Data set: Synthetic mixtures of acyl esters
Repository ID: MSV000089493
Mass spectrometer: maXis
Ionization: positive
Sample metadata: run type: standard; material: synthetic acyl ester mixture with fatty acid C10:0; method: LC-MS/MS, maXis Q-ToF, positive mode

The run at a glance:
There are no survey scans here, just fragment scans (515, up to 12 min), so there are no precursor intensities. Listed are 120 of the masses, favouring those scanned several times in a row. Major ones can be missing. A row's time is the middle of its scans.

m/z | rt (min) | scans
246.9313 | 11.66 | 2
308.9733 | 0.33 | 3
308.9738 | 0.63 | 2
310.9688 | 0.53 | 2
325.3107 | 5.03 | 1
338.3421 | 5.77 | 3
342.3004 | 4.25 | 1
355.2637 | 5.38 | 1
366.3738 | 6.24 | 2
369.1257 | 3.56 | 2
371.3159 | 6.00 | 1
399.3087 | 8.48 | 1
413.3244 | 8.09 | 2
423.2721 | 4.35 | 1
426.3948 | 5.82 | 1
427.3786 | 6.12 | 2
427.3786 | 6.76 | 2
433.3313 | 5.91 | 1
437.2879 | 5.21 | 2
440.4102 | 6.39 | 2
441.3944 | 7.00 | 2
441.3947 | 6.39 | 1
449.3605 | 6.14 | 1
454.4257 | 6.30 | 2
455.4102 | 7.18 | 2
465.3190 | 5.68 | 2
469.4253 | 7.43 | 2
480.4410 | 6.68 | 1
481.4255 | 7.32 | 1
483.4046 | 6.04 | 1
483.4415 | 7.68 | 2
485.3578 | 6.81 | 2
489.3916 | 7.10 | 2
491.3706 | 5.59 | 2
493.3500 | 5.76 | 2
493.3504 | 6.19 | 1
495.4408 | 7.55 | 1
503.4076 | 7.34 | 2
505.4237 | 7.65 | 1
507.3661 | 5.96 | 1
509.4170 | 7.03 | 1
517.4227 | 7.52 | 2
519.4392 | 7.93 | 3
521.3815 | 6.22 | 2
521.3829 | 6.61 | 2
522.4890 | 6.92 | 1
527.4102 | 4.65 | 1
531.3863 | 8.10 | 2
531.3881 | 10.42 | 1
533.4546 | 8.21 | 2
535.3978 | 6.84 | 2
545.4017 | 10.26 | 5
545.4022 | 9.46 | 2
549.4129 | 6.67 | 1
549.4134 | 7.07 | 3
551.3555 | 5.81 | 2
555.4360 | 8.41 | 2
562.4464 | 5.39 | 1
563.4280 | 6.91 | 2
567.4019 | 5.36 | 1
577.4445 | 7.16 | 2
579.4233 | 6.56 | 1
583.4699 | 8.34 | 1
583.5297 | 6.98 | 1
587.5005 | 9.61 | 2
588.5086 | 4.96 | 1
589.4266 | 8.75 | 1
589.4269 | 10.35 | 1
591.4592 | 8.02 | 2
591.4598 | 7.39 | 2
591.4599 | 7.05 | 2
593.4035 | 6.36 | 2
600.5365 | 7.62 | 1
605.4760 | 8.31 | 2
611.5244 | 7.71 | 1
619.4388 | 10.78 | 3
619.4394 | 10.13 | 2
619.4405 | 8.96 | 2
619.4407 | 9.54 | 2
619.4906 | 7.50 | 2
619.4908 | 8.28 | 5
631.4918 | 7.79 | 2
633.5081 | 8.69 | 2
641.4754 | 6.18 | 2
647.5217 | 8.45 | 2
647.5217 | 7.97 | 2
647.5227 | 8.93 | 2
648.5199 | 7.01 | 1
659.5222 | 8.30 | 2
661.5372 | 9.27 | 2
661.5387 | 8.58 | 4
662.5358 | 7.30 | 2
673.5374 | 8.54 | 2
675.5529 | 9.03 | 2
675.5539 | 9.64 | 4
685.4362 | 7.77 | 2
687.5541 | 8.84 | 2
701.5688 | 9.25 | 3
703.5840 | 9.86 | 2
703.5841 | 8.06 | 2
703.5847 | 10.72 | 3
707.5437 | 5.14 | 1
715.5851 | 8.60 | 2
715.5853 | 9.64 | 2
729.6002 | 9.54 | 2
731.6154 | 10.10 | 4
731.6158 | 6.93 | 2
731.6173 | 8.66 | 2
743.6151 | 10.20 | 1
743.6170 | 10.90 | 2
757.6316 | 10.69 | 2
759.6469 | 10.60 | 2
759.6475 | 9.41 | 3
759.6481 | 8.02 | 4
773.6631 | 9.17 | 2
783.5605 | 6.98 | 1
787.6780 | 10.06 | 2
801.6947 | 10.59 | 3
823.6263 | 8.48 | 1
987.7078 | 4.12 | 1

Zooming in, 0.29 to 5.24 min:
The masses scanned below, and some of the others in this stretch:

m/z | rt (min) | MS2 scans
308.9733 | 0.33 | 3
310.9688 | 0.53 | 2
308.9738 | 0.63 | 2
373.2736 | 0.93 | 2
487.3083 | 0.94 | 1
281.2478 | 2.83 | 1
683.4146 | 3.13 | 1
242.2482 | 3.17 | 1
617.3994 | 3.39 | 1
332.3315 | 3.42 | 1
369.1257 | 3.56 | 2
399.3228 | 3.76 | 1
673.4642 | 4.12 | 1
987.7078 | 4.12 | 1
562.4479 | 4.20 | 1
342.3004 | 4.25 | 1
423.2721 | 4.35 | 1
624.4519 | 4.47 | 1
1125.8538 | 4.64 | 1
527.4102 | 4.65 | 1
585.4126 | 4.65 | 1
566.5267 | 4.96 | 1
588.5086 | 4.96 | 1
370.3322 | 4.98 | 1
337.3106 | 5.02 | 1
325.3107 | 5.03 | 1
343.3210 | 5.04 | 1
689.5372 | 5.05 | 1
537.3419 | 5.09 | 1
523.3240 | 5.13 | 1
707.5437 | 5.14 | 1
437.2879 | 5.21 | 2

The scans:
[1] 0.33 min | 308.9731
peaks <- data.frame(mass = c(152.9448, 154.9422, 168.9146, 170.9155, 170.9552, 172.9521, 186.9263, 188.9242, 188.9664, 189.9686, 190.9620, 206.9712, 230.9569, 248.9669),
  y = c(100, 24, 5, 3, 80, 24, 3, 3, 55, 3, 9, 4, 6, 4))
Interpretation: Reads as inorganic or metal-containing ion.

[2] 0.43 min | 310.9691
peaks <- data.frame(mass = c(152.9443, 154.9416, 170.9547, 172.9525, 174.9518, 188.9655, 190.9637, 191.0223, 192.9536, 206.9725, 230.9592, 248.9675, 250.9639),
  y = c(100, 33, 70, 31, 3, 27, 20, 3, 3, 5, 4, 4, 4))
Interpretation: Reads as inorganic or metal-containing ion.

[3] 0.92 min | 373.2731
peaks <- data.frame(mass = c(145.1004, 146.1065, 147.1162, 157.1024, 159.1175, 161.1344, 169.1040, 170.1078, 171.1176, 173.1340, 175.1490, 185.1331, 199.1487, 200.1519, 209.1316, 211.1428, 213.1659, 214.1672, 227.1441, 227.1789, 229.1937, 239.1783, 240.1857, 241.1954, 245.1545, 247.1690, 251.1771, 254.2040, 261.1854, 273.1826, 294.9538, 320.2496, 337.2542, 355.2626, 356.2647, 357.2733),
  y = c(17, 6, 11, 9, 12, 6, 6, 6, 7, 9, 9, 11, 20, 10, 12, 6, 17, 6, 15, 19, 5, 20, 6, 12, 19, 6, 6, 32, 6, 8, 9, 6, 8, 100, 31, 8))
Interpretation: Composition C24H37O3+; not identified further.
Peaks:
- m/z 145.1004 C11H13+
- m/z 147.1162 C11H15+
- m/z 159.1175 C12H15+
- m/z 171.1176 C13H15+
- m/z 175.1490 C13H19+
- m/z 185.1331 C14H17+
- m/z 199.1487 C15H19+
- m/z 227.1789 C17H23+
- m/z 239.1783 C18H23+
- m/z 241.1954 C18H25+
- m/z 247.1690 C16H23O2+
- m/z 261.1854 C17H25O2+
- m/z 355.2626 C24H35O2+ (H2O lost)

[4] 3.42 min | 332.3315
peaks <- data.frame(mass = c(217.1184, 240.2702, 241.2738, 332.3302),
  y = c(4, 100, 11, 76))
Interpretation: Composition C23H42N+; not identified further.

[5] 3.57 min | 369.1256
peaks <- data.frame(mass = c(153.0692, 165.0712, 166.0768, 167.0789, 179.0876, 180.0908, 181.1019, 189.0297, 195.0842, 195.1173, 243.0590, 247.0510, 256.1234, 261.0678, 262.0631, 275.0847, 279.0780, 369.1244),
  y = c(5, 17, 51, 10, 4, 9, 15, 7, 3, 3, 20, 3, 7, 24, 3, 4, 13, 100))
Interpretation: Ion C21H22O4P+, likely [M+H]+ of C21H21O4P; structure open.
Structure candidates for C21H21O4P [M+H]+, most likely first:
- Tri-o-tolyl phosphate, Cc1ccccc1OP(=O)(Oc1ccccc1C)Oc1ccccc1C 0.21
- Tris(4-methylphenyl) phosphate, Cc1ccc(OP(=O)(Oc2ccc(C)cc2)Oc2ccc(C)cc2)cc1 0.15
- Tri-m-Tolyl Phosphate, Cc1cccc(OP(=O)(Oc2cccc(C)c2)Oc2cccc(C)c2)c1 0.11
- Cc1ccc(OP(=O)(Oc2cccc(C)c2)Oc2cccc(C)c2)cc1 0.03
- not listed 0.50
Peaks:
- m/z 153.0692 C12H9+
- m/z 166.0768 C13H10+•
- m/z 181.1019 C14H13+
- m/z 195.1173 C15H15+
- m/z 247.0510 C13H12O3P+
- m/z 261.0678 C14H14O3P+
- m/z 279.0780 C14H16O4P+ (C7H6 lost)
- m/z 369.1244 precursor

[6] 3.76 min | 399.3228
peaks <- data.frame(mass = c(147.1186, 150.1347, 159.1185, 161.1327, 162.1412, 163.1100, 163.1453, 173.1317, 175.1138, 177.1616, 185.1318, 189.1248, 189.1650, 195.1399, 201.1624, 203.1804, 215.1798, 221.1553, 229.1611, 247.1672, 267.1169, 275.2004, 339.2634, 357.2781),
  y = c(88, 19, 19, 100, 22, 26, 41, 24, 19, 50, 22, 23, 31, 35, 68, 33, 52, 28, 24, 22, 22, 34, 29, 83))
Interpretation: Small ions: 173.1317 C13H17+, 161.1327 C12H17+.

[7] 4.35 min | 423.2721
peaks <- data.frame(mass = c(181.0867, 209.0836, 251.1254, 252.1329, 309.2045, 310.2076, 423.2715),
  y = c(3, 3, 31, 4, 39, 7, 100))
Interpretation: Ion formula probably C22H40NaO6+.
Peaks:
- m/z 181.0867 C10H13O3+
- m/z 251.1254 C12H20NaO4+
- m/z 309.2045 C16H30NaO4+
- m/z 423.2715 precursor

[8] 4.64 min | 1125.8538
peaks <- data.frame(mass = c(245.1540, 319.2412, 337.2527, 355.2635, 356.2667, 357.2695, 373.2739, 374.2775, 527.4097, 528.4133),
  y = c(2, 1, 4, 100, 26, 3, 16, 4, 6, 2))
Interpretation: Ion formula probably C68H117O12+. This ion alone may not settle the call.
Peaks:
- m/z 355.2635 C24H35O2+
- m/z 373.2739 C24H37O3+

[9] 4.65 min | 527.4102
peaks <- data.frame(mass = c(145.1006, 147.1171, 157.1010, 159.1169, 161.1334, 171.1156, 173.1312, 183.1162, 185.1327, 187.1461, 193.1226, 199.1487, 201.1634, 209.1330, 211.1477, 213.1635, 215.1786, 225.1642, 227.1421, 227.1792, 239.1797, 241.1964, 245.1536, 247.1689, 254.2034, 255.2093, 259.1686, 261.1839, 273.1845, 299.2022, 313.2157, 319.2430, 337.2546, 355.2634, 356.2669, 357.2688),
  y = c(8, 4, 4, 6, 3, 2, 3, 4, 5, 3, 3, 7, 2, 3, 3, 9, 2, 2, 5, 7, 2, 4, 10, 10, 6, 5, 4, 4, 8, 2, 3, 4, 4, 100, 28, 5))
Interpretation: [M+H-2H2O]+ of C34H58O6; a weak lead is CCCCCCCCCC(=O)OC1CCC2(C)C(C1)CC(O)C1C2CC(O)C2(C)C(C(C)CCC(=O)O)CCC12 or something close to it.
Structure candidates, most likely first:
- CCCCCCCCCC(=O)OC1CCC2(C)C(C1)CC(O)C1C2CC(O)C2(C)C(C(C)CCC(=O)O)CCC12 as [M+H-2H2O]+ 0.23
- CC(C)=CCCC(C)=CCOC(=O)CCC(C)C1CCC2C3C(O)CC4CC(O)CCC4(C)C3CC(O)C12C as [M+H-H2O]+ 0.04
- CCCCCC=CC=CCOC(=O)CCC(C)C1CCC2C3C(O)CC4CC(O)CCC4(C)C3CC(O)C12C as [M+H-H2O]+ (in silico) 0.03
- not listed 0.70
Peaks:
- m/z 145.1006 C11H13+
- m/z 147.1171 C11H15+
- m/z 159.1169 C12H15+
- m/z 185.1327 C14H17+
- m/z 199.1487 C15H19+
- m/z 213.1635 C16H21+
- m/z 227.1421 C16H19O+
- m/z 227.1792 C17H23+
- m/z 245.1536 C16H21O2+
- m/z 247.1689 C16H23O2+
- m/z 259.1686 C17H23O2+
- m/z 261.1839 C17H25O2+
- m/z 273.1845 C18H25O2+
- m/z 355.2634 C24H35O2+

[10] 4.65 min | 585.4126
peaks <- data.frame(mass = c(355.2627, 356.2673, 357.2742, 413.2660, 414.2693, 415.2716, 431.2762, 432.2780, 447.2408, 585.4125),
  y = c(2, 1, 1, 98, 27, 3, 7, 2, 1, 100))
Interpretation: [M+Na]+ of C34H58O6; best candidate, uncertain: CCCCCCCCCC(=O)OC1CCC2(C)C(C1)CC(O)C1C2CC(O)C2(C)C(C(C)CCC(=O)O)CCC12.
Structure candidates for C34H58O6 [M+Na]+, most likely first:
- CCCCCCCCCC(=O)OC1CCC2(C)C(C1)CC(O)C1C2CC(O)C2(C)C(C(C)CCC(=O)O)CCC12 0.60
- not listed 0.40
Peaks:
- m/z 413.2660 C24H38NaO4+
- m/z 431.2762 C24H40NaO5+
- m/z 585.4125 precursor

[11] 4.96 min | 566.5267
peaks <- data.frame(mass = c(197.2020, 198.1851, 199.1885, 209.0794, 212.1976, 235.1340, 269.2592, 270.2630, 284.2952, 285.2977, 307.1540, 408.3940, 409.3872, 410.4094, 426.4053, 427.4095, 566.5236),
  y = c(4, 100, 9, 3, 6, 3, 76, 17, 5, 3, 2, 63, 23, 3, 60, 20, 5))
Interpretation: Ranked ion formulas (unconfirmed): C34H68N3O3+ 0.10.

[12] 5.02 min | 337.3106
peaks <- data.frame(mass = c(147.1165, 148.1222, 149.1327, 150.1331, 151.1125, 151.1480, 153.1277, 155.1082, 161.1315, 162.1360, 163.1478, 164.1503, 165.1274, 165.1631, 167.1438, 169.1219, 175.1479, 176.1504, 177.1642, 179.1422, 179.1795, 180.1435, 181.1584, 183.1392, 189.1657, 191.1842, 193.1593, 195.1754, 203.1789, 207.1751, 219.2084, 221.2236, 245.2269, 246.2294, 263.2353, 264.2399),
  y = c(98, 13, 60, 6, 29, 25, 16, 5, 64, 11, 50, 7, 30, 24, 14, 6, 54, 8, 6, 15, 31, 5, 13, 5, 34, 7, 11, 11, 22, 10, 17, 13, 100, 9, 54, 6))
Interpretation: Ion C22H41O2+, likely [M+H]+ of C22H40O2; structure open.
Peaks:
- m/z 147.1165 C11H15+
- m/z 149.1327 C11H17+
- m/z 151.1125 C10H15O+
- m/z 151.1480 C11H19+
- m/z 153.1277 C10H17O+
- m/z 161.1315 C12H17+
- m/z 163.1478 C12H19+
- m/z 165.1274 C11H17O+
- m/z 165.1631 C12H21+
- m/z 167.1438 C11H19O+
- m/z 169.1219 C10H17O2+
- m/z 175.1479 C13H19+
- m/z 177.1642 C13H21+
- m/z 179.1422 C12H19O+
- m/z 179.1795 C13H23+
- m/z 181.1584 C12H21O+
- m/z 193.1593 C13H21O+
- m/z 207.1751 C14H23O+

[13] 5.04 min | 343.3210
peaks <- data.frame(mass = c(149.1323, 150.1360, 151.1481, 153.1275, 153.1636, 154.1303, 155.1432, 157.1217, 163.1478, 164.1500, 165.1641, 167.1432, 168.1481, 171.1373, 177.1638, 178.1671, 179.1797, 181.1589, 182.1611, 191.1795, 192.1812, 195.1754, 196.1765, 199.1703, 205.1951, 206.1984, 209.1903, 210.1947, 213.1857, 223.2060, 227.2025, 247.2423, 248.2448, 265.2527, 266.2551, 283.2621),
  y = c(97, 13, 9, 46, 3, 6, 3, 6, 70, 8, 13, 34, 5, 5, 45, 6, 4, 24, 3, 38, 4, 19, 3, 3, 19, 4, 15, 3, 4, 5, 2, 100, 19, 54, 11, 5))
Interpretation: Ion C21H43O3+, likely [M+H]+ of C21H42O3; structure open.
Peaks:
- m/z 149.1323 C11H17+
- m/z 151.1481 C11H19+
- m/z 153.1275 C10H17O+
- m/z 157.1217 C9H17O2+
- m/z 163.1478 C12H19+
- m/z 165.1641 C12H21+
- m/z 167.1432 C11H19O+
- m/z 171.1373 C10H19O2+
- m/z 177.1638 C13H21+
- m/z 181.1589 C12H21O+
- m/z 213.1857 C13H25O2+
- m/z 247.2423 C18H31+
- m/z 265.2527 C18H33O+
- m/z 283.2621 C18H35O2+ (C3H8O lost)

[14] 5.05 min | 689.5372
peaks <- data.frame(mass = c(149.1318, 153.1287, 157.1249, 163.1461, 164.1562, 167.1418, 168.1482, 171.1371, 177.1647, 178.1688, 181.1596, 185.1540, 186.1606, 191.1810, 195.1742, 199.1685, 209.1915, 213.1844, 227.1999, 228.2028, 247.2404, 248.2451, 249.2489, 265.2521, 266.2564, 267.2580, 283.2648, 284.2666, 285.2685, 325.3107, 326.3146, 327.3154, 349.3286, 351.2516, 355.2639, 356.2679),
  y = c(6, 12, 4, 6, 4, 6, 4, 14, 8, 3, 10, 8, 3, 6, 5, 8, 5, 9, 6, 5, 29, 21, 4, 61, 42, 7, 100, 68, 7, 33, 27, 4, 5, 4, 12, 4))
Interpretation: Composition C42H73O7+; not identified further. This scan alone may not settle the call.

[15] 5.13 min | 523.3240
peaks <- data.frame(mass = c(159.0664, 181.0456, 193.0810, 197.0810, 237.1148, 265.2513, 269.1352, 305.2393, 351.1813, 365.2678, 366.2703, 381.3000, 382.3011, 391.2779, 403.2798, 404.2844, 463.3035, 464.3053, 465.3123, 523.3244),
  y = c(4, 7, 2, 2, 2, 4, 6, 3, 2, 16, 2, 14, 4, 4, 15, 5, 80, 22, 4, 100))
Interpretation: [M+Na]+ of C27H48O8; a weak lead is 2,3-diacetyloxypropyl 12-acetyloxyoctadecanoate, CCCCCCC(CCCCCCCCCCC(=O)OCC(COC(C)=O)OC(C)=O)OC(C)=O or something close to it.
Structure candidates for C27H48O8 [M+Na]+, most likely first:
- 2,3-diacetyloxypropyl 12-acetyloxyoctadecanoate, CCCCCCC(CCCCCCCCCCC(=O)OCC(COC(C)=O)OC(C)=O)OC(C)=O 0.37
- 1,3-diacetyloxypropan-2-yl 12-acetyloxyoctadecanoate, CCCCCCC(CCCCCCCCCCC(=O)OC(COC(C)=O)COC(C)=O)OC(C)=O 0.07
- CCCCCCCC(CCCCCCCCCC(=O)OCC(COC(C)=O)OC(C)=O)OC(C)=O 0.06
- 2,3-diacetyloxypropyl 3-acetyloxyoctadecanoate, CCCCCCCCCCCCCCCC(CC(=O)OCC(COC(C)=O)OC(C)=O)OC(C)=O 0.03
- not listed 0.47
Peaks:
- m/z 269.1352 C12H22NaO5+
- m/z 365.2678 C22H37O4+
- m/z 381.3000 C23H41O4+
- m/z 463.3035 C25H44NaO6+ (C2H4O2 lost)
- m/z 523.3244 precursor

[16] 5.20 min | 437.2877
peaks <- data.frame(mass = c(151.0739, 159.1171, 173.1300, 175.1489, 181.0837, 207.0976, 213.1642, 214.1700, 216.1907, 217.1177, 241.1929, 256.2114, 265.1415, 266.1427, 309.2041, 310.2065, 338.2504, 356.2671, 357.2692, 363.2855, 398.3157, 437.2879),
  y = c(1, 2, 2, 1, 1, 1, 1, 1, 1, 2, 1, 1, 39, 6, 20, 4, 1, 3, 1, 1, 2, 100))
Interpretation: Ion formula probably C23H42NaO6+.
Peaks:
- m/z 159.1171 C12H15+
- m/z 265.1415 C13H22NaO4+
- m/z 309.2041 C16H30NaO4+
- m/z 437.2879 precursor

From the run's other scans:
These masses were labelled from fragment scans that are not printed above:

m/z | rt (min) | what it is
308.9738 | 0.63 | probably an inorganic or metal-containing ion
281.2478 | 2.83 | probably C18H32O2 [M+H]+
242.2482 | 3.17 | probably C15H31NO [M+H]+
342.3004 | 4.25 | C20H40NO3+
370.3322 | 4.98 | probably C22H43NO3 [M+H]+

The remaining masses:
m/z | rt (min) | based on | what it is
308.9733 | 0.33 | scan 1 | probably an inorganic or metal-containing ion
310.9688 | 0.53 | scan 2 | probably an inorganic or metal-containing ion
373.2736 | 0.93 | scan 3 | C24H37O3+
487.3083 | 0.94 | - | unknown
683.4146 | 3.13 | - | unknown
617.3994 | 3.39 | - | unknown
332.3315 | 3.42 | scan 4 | probably C23H42N+
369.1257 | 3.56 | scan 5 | probably C21H21O4P [M+H]+
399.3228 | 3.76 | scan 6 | unknown
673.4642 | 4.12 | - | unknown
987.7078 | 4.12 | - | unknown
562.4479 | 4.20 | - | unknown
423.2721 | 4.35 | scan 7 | tentatively C22H40NaO6+
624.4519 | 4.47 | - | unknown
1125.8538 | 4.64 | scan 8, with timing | probably [2M+H]+ of the molecule that gives 527.4102 (C34H58O6)
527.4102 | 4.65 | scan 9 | tentatively CCCCCCCCCC(=O)OC1CCC2(C)C(C1)CC(O)C1C2CC(O)C2(C)C(C(C)CCC(=O)O)CCC12 or an isomer, C34H58O6 [M+H-2H2O]+
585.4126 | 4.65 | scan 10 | tentatively CCCCCCCCCC(=O)OC1CCC2(C)C(C1)CC(O)C1C2CC(O)C2(C)C(C(C)CCC(=O)O)CCC12, C34H58O6 [M+Na]+
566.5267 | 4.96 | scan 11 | unknown
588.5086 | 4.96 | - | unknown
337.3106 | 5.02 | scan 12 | probably C22H40O2 [M+H]+
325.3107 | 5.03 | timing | probably [M+H-H2O]+ of the molecule that gives 343.3210 (C21H42O3)
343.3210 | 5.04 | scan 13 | probably C21H42O3 [M+H]+
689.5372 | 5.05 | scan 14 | probably C42H73O7+
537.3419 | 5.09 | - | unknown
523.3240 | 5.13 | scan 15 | tentatively 2,3-diacetyloxypropyl 12-acetyloxyoctadecanoate or an isomer, C27H48O8 [M+Na]+
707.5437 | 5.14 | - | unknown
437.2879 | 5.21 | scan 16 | tentatively C23H42NaO6+

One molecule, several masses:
- At 4.65 min, 2 masses probably come from one molecule, tentatively CCCCCCCCCC(=O)OC1CCC2(C)C(C1)CC(O)C1C2CC(O)C2(C)C(C(C)CCC(=O)O)CCC12 or an isomer (C34H58O6): 527.4102 [M+H-2H2O]+ and 1125.8538 [2M+H]+.
- At 5.04 min, 2 masses probably come from one molecule, C21H42O3: 343.3210 [M+H]+ and 325.3107 [M+H-H2O]+.